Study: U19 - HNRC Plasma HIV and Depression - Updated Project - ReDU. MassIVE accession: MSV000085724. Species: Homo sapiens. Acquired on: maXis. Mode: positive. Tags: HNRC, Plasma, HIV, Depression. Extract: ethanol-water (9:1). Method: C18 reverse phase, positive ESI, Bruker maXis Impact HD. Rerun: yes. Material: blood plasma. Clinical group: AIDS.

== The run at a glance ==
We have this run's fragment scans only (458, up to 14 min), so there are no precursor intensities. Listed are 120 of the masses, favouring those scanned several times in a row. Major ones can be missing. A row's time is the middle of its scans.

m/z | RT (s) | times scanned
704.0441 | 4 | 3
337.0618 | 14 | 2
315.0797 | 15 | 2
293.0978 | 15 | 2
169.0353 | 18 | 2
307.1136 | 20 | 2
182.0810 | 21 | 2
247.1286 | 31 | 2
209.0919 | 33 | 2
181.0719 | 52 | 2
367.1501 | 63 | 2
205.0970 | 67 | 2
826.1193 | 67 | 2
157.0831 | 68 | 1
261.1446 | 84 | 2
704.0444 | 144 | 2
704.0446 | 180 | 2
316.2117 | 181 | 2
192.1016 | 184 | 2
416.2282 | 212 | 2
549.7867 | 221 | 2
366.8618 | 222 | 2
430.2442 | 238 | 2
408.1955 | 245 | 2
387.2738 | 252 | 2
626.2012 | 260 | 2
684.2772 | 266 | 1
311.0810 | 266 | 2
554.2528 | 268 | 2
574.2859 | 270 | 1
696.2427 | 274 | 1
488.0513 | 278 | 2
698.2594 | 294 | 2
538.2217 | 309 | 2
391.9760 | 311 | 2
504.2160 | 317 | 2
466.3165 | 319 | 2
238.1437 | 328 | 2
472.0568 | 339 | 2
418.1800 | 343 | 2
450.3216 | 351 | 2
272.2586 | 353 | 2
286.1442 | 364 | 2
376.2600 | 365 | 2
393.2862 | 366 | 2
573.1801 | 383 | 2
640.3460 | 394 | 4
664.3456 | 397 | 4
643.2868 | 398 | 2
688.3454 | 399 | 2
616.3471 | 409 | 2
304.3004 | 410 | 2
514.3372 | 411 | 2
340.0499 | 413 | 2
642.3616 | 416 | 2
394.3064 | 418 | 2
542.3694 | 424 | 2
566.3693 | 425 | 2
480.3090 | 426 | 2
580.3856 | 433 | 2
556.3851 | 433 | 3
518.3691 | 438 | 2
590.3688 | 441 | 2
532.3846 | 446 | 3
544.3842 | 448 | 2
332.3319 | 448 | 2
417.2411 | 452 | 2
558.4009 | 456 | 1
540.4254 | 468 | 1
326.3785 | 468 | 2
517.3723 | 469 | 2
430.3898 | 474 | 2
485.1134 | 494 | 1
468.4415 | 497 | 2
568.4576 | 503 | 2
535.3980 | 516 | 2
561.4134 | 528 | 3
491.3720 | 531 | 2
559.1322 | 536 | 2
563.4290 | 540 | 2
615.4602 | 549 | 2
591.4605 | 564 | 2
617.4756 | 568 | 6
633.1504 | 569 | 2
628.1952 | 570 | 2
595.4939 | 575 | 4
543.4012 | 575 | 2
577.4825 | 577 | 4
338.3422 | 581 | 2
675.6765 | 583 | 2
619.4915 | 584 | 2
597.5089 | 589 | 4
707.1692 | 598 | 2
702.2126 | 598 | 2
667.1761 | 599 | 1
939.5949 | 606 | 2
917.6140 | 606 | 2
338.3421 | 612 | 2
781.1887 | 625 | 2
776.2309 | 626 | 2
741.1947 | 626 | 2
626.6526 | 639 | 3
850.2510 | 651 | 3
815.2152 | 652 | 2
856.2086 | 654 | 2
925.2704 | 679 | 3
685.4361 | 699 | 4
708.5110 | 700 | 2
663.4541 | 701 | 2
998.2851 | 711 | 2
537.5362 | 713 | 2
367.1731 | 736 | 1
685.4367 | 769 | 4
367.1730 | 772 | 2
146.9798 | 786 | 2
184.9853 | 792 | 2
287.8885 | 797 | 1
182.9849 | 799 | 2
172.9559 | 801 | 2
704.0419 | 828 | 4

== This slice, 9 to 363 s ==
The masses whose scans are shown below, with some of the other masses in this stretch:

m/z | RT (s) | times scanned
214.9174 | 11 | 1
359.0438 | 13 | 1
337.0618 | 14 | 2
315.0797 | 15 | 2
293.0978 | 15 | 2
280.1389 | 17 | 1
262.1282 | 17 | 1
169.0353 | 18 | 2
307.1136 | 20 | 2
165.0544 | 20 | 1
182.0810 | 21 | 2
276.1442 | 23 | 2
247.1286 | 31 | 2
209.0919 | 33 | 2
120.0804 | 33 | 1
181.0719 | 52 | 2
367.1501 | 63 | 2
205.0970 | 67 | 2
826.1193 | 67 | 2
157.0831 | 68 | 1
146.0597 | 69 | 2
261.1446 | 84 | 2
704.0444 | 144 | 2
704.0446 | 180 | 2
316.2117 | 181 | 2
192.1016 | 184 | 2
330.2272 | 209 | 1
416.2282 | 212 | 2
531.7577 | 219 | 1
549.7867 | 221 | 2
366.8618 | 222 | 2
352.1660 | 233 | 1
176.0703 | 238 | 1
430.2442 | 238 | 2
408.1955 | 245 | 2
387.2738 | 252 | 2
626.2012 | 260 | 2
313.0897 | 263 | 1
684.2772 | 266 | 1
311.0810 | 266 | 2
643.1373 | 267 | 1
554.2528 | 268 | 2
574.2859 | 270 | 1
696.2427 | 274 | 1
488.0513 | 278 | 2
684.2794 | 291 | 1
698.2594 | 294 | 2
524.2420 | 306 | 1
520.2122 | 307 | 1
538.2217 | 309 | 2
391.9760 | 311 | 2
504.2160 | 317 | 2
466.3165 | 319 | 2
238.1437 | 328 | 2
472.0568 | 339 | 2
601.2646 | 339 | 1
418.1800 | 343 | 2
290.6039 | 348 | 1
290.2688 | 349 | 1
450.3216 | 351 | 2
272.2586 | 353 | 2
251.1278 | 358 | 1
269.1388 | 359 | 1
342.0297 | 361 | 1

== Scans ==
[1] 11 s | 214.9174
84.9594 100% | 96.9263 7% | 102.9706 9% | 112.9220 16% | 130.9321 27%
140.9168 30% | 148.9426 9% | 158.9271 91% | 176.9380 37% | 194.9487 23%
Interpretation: Reads as inorganic or metal-containing ion. (p = 0.80)

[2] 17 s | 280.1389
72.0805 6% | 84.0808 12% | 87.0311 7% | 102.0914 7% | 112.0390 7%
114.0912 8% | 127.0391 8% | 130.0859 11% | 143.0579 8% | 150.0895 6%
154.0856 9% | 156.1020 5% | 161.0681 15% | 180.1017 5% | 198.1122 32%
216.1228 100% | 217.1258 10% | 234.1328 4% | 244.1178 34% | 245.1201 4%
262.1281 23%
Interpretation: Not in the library, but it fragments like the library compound (CC(C)(C)C(N)C(=O)OCC(=O)C(O)C(O)C(O)CO) offset by -14.0157 = -CH2. So [M+H]+ of C11H21NO7. The link is tentative.

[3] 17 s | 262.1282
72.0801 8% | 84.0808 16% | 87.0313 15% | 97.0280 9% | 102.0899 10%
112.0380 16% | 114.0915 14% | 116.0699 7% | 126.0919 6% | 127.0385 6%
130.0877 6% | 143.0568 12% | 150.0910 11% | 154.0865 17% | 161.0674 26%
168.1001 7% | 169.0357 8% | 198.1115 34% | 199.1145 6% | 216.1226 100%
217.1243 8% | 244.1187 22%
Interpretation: Elutes with scan 2, and the two masses fit one molecule, C11H21NO7, as [M+H]+ there and [M+H-H2O]+ here. So this ion is probably C11H20NO6+.

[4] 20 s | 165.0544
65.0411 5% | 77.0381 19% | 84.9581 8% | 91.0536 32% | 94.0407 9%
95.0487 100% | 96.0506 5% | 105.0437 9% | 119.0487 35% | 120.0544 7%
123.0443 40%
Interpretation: Assigned product ions: 123.0443 C7H7O2+, 119.0487 C8H7O+, 95.0487 C6H7O+, 91.0536 C7H7+. Level 3: related to the [M+H-H2O]+ ion of Tropic acid, O=C(O)C(CO)c1ccccc1, with +O (+15.9949 Da). That gives C9H9O3+. The link is tentative.

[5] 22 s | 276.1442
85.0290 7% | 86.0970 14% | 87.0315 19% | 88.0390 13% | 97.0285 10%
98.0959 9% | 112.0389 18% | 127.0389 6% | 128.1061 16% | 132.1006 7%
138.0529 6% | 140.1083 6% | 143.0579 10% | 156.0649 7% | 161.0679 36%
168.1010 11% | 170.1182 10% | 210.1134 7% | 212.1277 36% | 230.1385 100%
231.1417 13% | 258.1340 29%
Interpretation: Ion formula C12H22NO6+; adduct and structure open. (p = 1.00) Class: Carboxylic acids and derivatives.

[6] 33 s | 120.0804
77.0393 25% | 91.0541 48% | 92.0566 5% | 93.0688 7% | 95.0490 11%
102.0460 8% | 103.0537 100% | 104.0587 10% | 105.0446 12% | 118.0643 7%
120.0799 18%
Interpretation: Ion formula C8H10N+; adduct and structure open. (p = 1.00)

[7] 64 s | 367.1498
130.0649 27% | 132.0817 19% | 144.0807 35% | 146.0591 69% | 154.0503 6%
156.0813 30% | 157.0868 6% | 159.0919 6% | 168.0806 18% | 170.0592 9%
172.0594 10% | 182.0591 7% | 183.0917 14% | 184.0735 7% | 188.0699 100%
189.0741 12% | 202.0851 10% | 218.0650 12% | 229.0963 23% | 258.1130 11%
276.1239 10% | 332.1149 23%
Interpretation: Peaks explained: 229.0963 C13H13N2O2+, 188.0699 C11H10NO2+, 156.0813 C11H10N+, 146.0591 C9H8NO+, 144.0807 C10H10N+, 130.0649 C9H8N+. Formula C17H22N2O7, ion [M+H]+. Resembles 1-beta-D-Glucopyranosyl-L-tryptophan (NC(Cc1cn(C2OC(CO)C(O)C(O)C2O)c2ccccc12)C(=O)O) but not peak for peak; possibly an isomer. Belongs to Nucleosides, nucleotides, and analogues / Nucleoside and nucleotide analogues.

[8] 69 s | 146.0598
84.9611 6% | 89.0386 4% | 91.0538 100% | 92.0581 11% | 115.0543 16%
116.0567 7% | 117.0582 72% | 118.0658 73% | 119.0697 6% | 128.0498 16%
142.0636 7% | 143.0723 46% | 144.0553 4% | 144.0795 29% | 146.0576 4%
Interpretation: Ion formula C9H8NO+; adduct and structure open. (p = 0.98) Class: Indoles and derivatives. This scan alone may not settle the call.

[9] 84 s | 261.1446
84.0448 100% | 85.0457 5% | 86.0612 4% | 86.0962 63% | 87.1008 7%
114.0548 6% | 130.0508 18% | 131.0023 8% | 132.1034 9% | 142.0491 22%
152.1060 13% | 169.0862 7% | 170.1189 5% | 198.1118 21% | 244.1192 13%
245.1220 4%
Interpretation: Level 3: C11H20N2O5 | [M+H]+ | gamma-Glutamylleucine or isomer | CC(C)CC(N=C(O)CCC(N)C(=O)O)C(=O)O. (Carboxylic acids and derivatives)

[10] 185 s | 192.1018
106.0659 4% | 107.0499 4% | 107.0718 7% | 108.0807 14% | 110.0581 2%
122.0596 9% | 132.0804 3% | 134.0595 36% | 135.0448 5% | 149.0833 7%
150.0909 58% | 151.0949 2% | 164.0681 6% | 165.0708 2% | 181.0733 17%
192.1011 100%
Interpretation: Assigned ions: 150.0909 C9H12NO+, 134.0595 C8H8NO+, 108.0807 C7H10N+. Ion formula C11H14NO2+; adduct and structure open. (p = 1.00) Class: Pyridines and derivatives.

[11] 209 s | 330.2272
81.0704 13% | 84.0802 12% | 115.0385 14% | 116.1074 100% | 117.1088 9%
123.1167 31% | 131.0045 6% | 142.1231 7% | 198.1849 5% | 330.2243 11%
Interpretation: C17H32NO5+; most likely C17H31NO5 as [M+H]+. No structure assigned. (p = 0.96). Class: Fatty Acyls.
Ranked candidates for C17H31NO5 [M+H]+:
  COCCN1C(C)(C)CC(OC(=O)CCCC(=O)O)CC1(C)C (in silico) (9%)
  COCCN1C(C)(C)CC(OC(=O)CCC(=O)OC)CC1(C)C (in silico) (6%)
  something else (85%)

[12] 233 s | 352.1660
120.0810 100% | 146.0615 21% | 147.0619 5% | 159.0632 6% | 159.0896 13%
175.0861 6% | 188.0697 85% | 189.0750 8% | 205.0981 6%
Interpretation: Assigned product ions: 188.0697 C11H10NO2+, 175.0861 C10H11N2O+, 120.0810 C8H10N+. C20H21N3O3, seen as [M+H]+. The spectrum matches H-phe-trp-oh, c1cccc2c(CC(NC(=O)C(N)Cc3ccccc3)C(=O)O)c[nH]c12 (MSI level 2). Regioisomers cannot be ruled out by MS2. Compound class: Organic acids and derivatives / Carboxylic acids and derivatives.

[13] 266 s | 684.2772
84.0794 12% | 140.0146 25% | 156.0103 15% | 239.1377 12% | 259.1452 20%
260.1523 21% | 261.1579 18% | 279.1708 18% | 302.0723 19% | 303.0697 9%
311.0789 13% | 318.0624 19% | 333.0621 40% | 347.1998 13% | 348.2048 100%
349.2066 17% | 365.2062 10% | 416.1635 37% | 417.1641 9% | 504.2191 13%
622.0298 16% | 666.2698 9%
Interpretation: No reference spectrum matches. No confident formula.

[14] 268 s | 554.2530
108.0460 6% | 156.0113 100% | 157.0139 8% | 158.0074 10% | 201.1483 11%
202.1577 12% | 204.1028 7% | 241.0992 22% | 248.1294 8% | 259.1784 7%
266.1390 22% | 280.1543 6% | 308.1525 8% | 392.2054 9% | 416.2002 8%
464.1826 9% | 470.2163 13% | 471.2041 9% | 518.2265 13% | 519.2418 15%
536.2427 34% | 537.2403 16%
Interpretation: C26H40N3O8S+; most likely C26H39N3O8S as [M+H]+. No structure assigned. (p = 0.96) Class: Benzene and substituted derivatives.

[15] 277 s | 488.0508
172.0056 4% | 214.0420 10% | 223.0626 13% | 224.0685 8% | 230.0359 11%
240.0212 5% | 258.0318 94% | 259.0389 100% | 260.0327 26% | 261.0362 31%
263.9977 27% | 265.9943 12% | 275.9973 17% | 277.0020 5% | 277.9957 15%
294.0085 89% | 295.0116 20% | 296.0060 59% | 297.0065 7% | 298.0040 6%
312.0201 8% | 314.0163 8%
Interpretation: C20H20Cl2NO9+; most likely C20H19Cl2NO9 as [M+H]+. No structure assigned. (p = 0.98). Class: Organooxygen compounds.
Ranked candidates for C20H19Cl2NO9 [M+H]+:
  O=C(OC1OC(C(=O)O)C(O)C(O)C1O)c1ccccc1Nc1c(Cl)ccc(CO)c1Cl (in silico) (11%)
  O=C(O)c1ccccc1Nc1c(Cl)ccc(COC2OC(C(=O)O)C(O)C(O)C2O)c1Cl (in silico) (5%)
  something else (84%)

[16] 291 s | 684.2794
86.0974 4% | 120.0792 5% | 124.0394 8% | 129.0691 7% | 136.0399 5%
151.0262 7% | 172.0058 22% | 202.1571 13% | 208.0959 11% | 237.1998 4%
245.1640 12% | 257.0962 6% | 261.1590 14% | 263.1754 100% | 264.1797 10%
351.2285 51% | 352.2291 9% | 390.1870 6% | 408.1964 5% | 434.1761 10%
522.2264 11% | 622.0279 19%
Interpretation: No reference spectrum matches. No confident formula. Losses from the precursor: C6H10O5 to 522.2264. By mass alone: 129.0691 C10H9+, 124.0394 C6H6NO2+.

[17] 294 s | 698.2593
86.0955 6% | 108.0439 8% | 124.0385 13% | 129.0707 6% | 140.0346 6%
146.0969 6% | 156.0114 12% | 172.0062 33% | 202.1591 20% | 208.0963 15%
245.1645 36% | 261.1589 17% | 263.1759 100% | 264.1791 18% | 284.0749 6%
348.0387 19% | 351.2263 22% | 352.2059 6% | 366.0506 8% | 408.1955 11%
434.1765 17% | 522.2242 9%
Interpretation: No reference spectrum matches. No confident formula. By mass alone: 146.0969 C10H12N+, 140.0346 C6H6NO3+, 86.0955 C5H12N+.

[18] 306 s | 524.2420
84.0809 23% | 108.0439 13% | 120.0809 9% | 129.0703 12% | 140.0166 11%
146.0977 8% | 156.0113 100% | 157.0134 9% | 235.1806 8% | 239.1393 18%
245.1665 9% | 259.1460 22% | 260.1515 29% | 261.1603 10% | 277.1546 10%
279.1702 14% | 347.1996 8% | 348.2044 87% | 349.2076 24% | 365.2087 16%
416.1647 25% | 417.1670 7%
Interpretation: Best ion formula, uncertain: C25H38N3O7S+. (p = 0.56)

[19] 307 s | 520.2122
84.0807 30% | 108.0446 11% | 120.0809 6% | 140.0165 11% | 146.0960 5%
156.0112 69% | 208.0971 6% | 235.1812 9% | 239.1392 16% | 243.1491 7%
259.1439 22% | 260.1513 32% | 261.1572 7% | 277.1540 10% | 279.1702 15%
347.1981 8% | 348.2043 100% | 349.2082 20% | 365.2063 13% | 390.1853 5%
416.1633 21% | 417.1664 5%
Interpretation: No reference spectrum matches. No confident formula. By mass alone: 146.0960 C10H12N+, 120.0809 C8H10N+, 108.0446 C6H6NO+, 84.0807 C5H10N+. Possible markers: 84.0807 (lysine or pipecolate immonium).

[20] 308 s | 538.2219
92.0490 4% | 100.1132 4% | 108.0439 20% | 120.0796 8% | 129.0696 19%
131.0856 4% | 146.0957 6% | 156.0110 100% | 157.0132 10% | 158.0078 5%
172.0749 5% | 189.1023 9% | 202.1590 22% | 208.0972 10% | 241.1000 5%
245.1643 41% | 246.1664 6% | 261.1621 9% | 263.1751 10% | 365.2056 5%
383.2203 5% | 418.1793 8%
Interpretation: Assigned ions: 245.1643 C15H21N2O+, 202.1590 C14H20N+, 156.0110 C6H6NO2S+, 108.0439 C6H6NO+. Best ion formula, uncertain: C25H36N3O8S+. (p = 0.59).
Ranked candidates for C25H35N3O8S [M+H]+:
  CC(C)CN(CC(O)C(Cc1ccccc1)NC(=O)OC(CCO)C(=O)O)S(=O)(=O)c1ccc(N)cc1 (in silico) (10%)
  something else (90%)

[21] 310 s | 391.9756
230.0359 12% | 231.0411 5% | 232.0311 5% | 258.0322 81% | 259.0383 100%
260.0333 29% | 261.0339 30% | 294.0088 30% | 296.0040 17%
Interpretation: Best ion formula, uncertain: C14H12Cl2NO6S+.

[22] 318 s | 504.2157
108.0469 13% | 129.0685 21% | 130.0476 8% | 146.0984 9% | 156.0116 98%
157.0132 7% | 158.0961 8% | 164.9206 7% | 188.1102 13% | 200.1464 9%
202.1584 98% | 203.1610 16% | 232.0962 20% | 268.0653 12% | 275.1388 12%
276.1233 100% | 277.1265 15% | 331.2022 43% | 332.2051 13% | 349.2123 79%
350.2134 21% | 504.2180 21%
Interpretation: Best ion formula, uncertain: C25H34N3O6S+. (p = 0.65) Class: Benzene and substituted derivatives.

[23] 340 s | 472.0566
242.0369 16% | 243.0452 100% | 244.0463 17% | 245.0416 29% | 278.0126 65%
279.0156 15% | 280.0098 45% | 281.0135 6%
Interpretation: [M+H]+ of C20H19Cl2NO8; a weak lead is Cc1ccc(Cl)c(Nc2ccccc2C(=O)OC2OC(C(=O)O)C(O)C(O)C2O)c1Cl or something close to it. (p = 0.63) Class: Organooxygen compounds.

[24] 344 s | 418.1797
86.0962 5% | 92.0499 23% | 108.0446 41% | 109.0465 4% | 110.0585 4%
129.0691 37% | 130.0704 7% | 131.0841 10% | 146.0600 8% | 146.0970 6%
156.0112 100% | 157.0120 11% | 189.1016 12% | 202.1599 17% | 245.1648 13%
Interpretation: [M+H]+ of C21H27N3O4S; best candidate, uncertain: CC(C)CN(CC1OC(=O)NC1Cc1ccccc1)S(=O)(=O)c1ccc(N)cc1. (p = 0.57). Class: Benzene and substituted derivatives.
Ranked candidates for C21H27N3O4S [M+H]+:
  CC(C)CN(CC1OC(=O)NC1Cc1ccccc1)S(=O)(=O)c1ccc(N)cc1 (57%)
  CC(C)CN(CC(O)C(Cc1ccccc1)N=C=O)S(=O)(=O)c1ccc(N)cc1 (7%)
  something else (36%)

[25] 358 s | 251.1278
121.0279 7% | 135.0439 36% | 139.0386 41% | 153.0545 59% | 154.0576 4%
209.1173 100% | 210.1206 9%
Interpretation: C14H19O4+; most likely C14H18O4 as [M+H]+. No structure assigned. (p = 0.79)

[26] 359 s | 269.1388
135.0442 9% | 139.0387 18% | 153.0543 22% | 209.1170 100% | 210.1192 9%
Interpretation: Fragment formulas: 209.1170 C12H17O3+, 153.0543 C8H9O3+, 139.0387 C7H7O3+. [M+H]+ of C14H20O5; best candidate, uncertain: CCCCCc1oc(CCC(=O)O)c(C(=O)O)c1C. (p = 0.62).
Ranked candidates for C14H20O5 [M+H]+:
  CCCCCc1oc(CCC(=O)O)c(C(=O)O)c1C (62%)
  something else (38%)

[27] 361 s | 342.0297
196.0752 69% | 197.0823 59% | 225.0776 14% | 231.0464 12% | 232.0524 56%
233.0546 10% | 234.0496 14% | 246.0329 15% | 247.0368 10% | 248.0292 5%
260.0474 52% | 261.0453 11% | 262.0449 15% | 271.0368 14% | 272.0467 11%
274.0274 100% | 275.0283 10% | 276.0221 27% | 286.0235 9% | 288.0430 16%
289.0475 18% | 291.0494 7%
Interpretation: C15H14Cl2NO4+; most likely C15H13Cl2NO4 as [M+H]+. No structure assigned. (p = 0.76). Class: Benzene and substituted derivatives.
Ranked candidates for C15H13Cl2NO4 [M+H]+:
  3'-hydroxy-4'-methoxydiclofenac, COc1cc(Cl)c(Nc2ccccc2CC(=O)O)c(Cl)c1O (21%)
  COc1c(O)cc(Cl)c(Nc2ccccc2CC(=O)O)c1Cl (10%)
  COc1ccc(Nc2c(Cl)cc(O)cc2Cl)c(CC(=O)O)c1 (in silico) (4%)
  COc1cc(Cl)c(Nc2ccc(O)cc2CC(=O)O)c(Cl)c1 (in silico) (3%)
  something else (62%)

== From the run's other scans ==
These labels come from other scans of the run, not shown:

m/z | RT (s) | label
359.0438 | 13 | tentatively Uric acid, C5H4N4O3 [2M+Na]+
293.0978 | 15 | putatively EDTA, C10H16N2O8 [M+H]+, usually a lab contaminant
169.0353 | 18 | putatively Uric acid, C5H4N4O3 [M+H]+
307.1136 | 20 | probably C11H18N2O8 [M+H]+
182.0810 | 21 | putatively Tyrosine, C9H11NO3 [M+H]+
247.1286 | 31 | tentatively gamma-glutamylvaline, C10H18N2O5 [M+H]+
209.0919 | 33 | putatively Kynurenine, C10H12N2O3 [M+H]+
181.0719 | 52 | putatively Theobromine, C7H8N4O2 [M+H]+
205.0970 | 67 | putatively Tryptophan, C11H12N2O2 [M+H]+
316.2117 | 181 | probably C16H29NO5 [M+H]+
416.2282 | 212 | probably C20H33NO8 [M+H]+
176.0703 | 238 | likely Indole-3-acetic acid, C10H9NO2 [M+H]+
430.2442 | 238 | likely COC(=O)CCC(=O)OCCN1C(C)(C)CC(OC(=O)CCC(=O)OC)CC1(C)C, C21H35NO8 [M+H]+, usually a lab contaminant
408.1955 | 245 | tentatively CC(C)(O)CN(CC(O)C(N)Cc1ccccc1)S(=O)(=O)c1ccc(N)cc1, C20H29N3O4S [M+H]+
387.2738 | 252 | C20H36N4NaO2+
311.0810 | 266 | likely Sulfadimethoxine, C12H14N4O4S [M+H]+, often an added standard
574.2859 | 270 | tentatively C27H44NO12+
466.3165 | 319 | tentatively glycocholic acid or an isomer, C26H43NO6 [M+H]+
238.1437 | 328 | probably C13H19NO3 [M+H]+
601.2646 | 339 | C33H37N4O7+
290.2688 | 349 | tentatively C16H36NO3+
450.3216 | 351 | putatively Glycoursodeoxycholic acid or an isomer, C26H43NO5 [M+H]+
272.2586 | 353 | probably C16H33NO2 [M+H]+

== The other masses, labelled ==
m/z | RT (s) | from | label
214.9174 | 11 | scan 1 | probably an inorganic or metal-containing ion
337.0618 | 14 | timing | probably [M+2Na-H]+ of the molecule that gives 293.0978 (putatively EDTA), usually a lab contaminant
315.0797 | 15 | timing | probably [M+Na]+ of the molecule that gives 293.0978 (putatively EDTA), usually a lab contaminant
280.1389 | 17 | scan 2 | probably C11H21NO7 [M+H]+
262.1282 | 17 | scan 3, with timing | probably [M+H-H2O]+ of the molecule that gives 280.1389 (C11H21NO7)
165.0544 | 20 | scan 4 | C9H9O3+
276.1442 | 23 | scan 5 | C12H22NO6+
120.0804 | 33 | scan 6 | C8H10N+
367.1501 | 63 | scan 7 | tentatively 1-beta-D-Glucopyranosyl-L-tryptophan or an isomer, C17H22N2O7 [M+H]+
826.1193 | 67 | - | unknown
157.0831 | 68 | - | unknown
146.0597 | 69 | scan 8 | probably C9H8NO+
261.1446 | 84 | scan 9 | tentatively gamma-Glutamylleucine or an isomer, C11H20N2O5 [M+H]+
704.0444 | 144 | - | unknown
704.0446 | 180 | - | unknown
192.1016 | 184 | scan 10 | C11H14NO2+
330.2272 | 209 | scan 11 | probably C17H31NO5 [M+H]+
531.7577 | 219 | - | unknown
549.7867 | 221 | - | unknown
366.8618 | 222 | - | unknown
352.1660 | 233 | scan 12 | putatively H-phe-trp-oh, C20H21N3O3 [M+H]+
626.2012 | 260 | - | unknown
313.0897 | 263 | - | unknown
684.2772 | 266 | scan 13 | unknown
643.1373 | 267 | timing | probably [2M+Na]+ of the molecule that gives 311.0810 (likely Sulfadimethoxine), often an added standard
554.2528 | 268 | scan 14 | probably C26H39N3O8S [M+H]+
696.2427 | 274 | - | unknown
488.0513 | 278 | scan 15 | probably C20H19Cl2NO9 [M+H]+
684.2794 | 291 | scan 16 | unknown
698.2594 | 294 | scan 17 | unknown
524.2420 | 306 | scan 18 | tentatively C25H38N3O7S+
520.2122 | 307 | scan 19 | unknown
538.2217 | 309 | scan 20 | tentatively C25H36N3O8S+
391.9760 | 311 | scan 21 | tentatively C14H12Cl2NO6S+
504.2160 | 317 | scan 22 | tentatively C25H34N3O6S+
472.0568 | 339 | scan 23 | tentatively Cc1ccc(Cl)c(Nc2ccccc2C(=O)OC2OC(C(=O)O)C(O)C(O)C2O)c1Cl or an isomer, C20H19Cl2NO8 [M+H]+
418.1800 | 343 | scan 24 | tentatively CC(C)CN(CC1OC(=O)NC1Cc1ccccc1)S(=O)(=O)c1ccc(N)cc1, C21H27N3O4S [M+H]+
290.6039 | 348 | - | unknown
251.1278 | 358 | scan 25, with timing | probably [M+H-H2O]+ of the molecule that gives 269.1388 (tentatively CCCCCc1oc(CCC(=O)O)c(C(=O)O)c1C)
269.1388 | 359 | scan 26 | tentatively CCCCCc1oc(CCC(=O)O)c(C(=O)O)c1C, C14H20O5 [M+H]+
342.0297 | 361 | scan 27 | probably C15H13Cl2NO4 [M+H]+

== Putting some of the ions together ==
- At 15 s, 3 masses probably come from one molecule, putatively EDTA (C10H16N2O8), usually a lab contaminant: 293.0978 [M+H]+, 315.0797 [M+Na]+ and 337.0618 [M+2Na-H]+.
- At 17 s, 2 masses probably come from one molecule, C11H21NO7: 280.1389 [M+H]+ and 262.1282 [M+H-H2O]+.
- At 266 s, 2 masses probably come from one molecule, likely Sulfadimethoxine (C12H14N4O4S), often an added standard: 311.0810 [M+H]+ and 643.1373 [2M+Na]+.
- At 359 s, 2 masses probably come from one molecule, tentatively CCCCCc1oc(CCC(=O)O)c(C(=O)O)c1C (C14H20O5): 269.1388 [M+H]+ and 251.1278 [M+H-H2O]+.